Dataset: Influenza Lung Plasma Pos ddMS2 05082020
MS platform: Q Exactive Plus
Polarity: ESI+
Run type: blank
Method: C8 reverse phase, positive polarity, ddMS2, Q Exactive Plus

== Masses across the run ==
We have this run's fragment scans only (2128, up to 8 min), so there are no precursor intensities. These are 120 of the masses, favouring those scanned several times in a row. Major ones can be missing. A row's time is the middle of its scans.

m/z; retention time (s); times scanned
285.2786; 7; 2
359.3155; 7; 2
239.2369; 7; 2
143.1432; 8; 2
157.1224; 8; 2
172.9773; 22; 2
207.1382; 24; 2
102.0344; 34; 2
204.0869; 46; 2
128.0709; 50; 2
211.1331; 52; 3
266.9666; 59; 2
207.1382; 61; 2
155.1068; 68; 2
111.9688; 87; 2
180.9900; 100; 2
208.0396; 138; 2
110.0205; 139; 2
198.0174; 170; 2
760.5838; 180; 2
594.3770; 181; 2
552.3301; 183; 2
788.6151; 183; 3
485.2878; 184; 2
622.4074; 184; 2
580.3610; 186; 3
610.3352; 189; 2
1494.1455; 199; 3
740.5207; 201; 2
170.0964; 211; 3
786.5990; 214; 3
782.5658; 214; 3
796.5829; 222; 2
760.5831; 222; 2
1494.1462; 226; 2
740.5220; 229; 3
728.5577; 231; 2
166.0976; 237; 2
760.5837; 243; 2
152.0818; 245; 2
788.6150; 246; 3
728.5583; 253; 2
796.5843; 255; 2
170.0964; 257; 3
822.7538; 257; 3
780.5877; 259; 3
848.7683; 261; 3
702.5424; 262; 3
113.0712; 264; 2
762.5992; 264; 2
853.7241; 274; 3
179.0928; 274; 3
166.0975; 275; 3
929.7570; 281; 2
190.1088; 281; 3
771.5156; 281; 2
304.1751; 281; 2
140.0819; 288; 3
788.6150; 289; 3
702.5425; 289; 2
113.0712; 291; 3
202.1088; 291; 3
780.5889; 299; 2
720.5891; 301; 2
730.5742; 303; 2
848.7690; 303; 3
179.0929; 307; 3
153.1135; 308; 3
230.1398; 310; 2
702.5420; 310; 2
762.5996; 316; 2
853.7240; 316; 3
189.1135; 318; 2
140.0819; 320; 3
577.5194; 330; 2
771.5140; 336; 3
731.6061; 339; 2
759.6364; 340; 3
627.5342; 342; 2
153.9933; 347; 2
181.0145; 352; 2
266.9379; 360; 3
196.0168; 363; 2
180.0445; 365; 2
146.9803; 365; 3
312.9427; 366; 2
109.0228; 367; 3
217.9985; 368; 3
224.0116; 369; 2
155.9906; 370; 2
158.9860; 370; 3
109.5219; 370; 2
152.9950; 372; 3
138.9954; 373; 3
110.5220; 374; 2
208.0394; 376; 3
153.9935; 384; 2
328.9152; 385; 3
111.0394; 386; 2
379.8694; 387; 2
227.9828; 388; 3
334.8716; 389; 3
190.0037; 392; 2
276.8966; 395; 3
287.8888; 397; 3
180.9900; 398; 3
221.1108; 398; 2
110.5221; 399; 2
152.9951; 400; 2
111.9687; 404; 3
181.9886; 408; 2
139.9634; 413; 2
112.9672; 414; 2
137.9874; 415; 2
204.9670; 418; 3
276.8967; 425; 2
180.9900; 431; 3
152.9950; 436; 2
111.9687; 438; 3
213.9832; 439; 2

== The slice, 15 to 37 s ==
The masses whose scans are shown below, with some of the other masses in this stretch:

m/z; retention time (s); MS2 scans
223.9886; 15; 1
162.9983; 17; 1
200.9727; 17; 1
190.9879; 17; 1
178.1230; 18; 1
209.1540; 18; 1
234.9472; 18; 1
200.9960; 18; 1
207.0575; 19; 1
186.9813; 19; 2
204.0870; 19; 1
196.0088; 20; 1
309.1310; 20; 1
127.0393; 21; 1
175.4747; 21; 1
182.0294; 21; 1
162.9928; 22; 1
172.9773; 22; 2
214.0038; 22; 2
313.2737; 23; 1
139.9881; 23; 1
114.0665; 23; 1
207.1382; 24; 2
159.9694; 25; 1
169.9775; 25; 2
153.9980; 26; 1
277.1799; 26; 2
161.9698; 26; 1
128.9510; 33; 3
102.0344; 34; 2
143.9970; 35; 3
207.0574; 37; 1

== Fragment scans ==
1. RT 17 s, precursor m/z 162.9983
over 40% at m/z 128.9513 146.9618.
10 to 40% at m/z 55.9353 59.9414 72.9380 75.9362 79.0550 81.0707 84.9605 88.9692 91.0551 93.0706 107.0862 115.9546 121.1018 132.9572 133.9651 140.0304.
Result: Unknown.

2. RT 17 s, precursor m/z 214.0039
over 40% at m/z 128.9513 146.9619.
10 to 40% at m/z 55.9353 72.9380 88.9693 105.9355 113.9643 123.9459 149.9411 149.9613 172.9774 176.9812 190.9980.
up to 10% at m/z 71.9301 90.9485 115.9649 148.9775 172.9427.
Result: Likely inorganic or metal-containing ion. Confidence 0.80.

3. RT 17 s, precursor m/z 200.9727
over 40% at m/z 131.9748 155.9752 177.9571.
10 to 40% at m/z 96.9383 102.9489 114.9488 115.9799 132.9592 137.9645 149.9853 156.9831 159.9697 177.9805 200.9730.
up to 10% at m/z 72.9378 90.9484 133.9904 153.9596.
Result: Likely inorganic or metal-containing ion. Confidence 0.80.

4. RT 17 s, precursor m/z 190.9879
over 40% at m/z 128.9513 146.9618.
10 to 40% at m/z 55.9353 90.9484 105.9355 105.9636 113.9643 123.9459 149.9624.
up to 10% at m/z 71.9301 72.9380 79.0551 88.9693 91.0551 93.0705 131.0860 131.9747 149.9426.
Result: Likely inorganic or metal-containing ion. Confidence 0.80.

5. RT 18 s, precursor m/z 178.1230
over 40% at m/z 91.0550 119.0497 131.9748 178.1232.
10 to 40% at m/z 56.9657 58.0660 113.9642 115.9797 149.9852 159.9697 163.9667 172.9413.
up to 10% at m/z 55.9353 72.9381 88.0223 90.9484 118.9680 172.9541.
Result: Composition C11H16NO+; not identified further.

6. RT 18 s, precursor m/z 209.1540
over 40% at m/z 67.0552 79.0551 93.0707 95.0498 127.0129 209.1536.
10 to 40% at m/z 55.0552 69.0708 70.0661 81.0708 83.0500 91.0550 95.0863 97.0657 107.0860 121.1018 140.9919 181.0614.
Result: Small ions: 121.1018 C9H13+, 107.0860 C8H11+, 97.0657 C6H9O+, 95.0863 C7H11+, 95.0498 C6H7O+, 93.0707 C7H9+, 91.0550 C7H7+, 83.0500 C5H7O+, 81.0708 C6H9+, 79.0551 C6H7+, 69.0708 C5H9+, 67.0552 C5H7+. Possible markers: 91.0550 (benzyl or tropylium).

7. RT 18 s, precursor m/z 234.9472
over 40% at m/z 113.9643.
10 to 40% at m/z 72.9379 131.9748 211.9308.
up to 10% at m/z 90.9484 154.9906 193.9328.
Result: Likely inorganic or metal-containing ion. Confidence 0.80.

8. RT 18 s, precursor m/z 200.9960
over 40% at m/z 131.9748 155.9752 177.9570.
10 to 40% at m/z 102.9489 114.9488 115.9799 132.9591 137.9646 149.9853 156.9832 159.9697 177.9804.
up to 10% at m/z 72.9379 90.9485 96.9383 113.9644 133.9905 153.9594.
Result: Likely inorganic or metal-containing ion. Confidence 0.80.

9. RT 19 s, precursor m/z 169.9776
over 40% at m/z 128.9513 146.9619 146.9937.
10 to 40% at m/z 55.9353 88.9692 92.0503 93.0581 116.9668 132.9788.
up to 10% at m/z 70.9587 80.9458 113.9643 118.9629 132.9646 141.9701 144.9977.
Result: Likely inorganic or metal-containing ion. Confidence 0.80.

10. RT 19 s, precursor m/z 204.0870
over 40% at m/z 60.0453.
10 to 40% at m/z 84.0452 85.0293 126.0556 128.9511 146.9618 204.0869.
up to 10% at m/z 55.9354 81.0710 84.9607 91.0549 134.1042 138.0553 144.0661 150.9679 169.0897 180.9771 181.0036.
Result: Tentative composition C8H14NO5+. This scan alone may not settle the call. Confidence 0.84.
Peak formulas, by exact mass:
60.0453: C2H6NO+ loss of C6H8O4
81.0710: C6H9+ loss of C2H5NO5
84.0452: C4H6NO+ loss of C4H8O4
85.0293: C4H5O2+ loss of C4H9NO3
91.0549: C7H7+
126.0556: C6H8NO2+ loss of C2H6O3
138.0553: C7H8NO2+
144.0661: C6H10NO3+ loss of C2H4O2
204.0869: precursor

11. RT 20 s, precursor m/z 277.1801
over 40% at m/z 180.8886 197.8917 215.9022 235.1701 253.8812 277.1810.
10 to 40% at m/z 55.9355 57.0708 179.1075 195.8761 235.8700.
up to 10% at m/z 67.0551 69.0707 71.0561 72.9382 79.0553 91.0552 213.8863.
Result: Tentative composition C17H25O3+.

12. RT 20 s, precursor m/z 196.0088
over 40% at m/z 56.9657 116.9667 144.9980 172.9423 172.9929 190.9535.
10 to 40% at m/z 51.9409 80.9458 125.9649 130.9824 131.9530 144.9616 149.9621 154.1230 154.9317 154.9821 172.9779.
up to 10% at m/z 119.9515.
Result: Likely inorganic or metal-containing ion. This scan alone may not settle the call. Confidence 0.78.

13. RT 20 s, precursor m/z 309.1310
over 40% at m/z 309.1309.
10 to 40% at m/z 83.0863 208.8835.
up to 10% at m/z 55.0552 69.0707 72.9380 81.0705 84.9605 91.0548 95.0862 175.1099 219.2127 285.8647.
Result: Tentative composition C14H22NaO6+. Confidence 0.56.
Peak formulas, by exact mass:
55.0552: C4H7+
69.0707: C5H9+
81.0705: C6H9+
83.0863: C6H11+
91.0548: C7H7+
95.0862: C7H11+
175.1099: C10H16NaO+ loss of C4H6O5
309.1309: precursor

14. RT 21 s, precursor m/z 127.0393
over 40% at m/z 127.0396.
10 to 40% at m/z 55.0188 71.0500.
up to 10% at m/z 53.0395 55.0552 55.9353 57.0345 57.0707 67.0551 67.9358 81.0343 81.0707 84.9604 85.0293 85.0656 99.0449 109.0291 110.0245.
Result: Mass differences fit H2O to 109.0291, CO to 99.0449, CH2O2 to 81.0343, C2H2O3 to 53.0395. Small ions: 109.0291 C6H5O2+, 99.0449 C5H7O2+, 85.0293 C4H5O2+, 81.0343 C5H5O+, 71.0500 C4H7O+, 67.0551 C5H7+, 53.0395 C4H5+.

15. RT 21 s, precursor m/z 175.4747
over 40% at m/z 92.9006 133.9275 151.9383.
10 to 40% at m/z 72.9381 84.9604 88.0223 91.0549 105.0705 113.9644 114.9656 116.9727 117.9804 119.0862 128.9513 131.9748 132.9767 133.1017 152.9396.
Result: Not annotated.

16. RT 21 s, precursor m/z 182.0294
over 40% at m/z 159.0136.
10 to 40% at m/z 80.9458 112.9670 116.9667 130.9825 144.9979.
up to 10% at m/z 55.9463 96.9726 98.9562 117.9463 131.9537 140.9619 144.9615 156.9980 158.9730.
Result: Likely inorganic or metal-containing ion. Confidence 0.80.

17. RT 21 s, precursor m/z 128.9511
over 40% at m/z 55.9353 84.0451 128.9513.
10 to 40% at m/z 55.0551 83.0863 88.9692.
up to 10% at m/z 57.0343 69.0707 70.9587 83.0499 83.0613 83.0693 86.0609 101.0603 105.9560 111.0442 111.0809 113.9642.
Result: Likely inorganic or metal-containing ion. Confidence 0.80.

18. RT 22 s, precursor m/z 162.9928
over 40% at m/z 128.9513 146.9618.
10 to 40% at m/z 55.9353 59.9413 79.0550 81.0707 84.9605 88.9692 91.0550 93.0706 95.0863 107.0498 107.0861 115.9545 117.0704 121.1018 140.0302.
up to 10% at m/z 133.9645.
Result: Likely inorganic or metal-containing ion. Confidence 0.80.

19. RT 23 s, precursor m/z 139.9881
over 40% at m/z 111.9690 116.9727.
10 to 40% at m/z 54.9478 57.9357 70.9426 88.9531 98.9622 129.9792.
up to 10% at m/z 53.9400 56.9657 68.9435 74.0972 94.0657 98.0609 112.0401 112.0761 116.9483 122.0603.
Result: Likely inorganic or metal-containing ion. Confidence 0.80.

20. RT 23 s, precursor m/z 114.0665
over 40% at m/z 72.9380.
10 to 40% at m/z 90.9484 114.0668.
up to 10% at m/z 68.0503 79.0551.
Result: Tentative composition C4H8N3O+. Much of the strong signal is not assigned to this ion.

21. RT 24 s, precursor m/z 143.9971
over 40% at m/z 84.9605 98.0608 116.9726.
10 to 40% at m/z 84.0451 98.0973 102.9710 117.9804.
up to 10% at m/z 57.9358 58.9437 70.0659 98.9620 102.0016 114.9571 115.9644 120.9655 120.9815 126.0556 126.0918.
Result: Likely inorganic or metal-containing ion. This scan alone may not settle the call. Confidence 0.78.

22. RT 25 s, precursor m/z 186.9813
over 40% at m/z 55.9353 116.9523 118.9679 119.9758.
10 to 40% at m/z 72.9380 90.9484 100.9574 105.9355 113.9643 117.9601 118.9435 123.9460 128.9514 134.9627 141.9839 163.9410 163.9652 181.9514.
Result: Likely inorganic or metal-containing ion. Confidence 0.80.

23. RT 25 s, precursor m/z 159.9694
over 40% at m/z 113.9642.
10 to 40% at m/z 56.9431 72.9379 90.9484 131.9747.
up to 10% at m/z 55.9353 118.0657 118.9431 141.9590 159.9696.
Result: Likely inorganic or metal-containing ion. Confidence 0.80.

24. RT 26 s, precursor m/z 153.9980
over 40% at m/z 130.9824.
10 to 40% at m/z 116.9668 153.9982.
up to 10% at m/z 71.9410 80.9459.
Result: Likely inorganic or metal-containing ion. Confidence 0.80.

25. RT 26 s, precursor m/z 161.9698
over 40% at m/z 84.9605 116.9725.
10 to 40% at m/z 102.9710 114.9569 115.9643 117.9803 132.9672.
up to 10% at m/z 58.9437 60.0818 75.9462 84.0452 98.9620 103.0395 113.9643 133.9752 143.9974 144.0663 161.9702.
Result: Likely inorganic or metal-containing ion. Confidence 0.80.

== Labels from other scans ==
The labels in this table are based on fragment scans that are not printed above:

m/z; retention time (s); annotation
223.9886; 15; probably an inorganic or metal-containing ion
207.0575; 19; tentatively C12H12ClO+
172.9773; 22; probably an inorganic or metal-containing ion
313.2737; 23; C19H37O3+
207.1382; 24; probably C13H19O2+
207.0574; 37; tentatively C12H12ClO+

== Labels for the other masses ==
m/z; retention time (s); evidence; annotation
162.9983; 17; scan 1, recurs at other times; no label (perhaps background, or a peak's tail)
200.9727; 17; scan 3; probably an inorganic or metal-containing ion
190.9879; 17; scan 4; probably an inorganic or metal-containing ion
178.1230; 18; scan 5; probably C11H16NO+
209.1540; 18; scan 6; no label
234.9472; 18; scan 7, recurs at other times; probably an inorganic or metal-containing ion (perhaps background, or a peak's tail)
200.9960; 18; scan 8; probably an inorganic or metal-containing ion
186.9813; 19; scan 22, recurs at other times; probably an inorganic or metal-containing ion (perhaps background, or a peak's tail)
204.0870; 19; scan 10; tentatively C8H14NO5+
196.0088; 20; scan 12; probably an inorganic or metal-containing ion
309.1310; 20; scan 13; tentatively C14H22NaO6+
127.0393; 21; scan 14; no label
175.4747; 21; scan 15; no label
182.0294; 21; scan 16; probably an inorganic or metal-containing ion
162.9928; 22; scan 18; probably an inorganic or metal-containing ion
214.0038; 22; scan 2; probably an inorganic or metal-containing ion
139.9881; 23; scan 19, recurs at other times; probably an inorganic or metal-containing ion (perhaps background, or a peak's tail)
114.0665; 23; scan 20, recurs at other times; tentatively C4H8N3O+ (the spectrum may be mixed) (perhaps background, or a peak's tail)
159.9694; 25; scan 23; probably an inorganic or metal-containing ion
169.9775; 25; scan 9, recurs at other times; probably an inorganic or metal-containing ion (perhaps background, or a peak's tail)
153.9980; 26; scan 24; probably an inorganic or metal-containing ion
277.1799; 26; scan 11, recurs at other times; tentatively C17H25O3+ (perhaps background, or a peak's tail)
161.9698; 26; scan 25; probably an inorganic or metal-containing ion
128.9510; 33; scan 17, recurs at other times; probably an inorganic or metal-containing ion (perhaps background, or a peak's tail)
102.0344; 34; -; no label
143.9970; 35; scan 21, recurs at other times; probably an inorganic or metal-containing ion (perhaps background, or a peak's tail)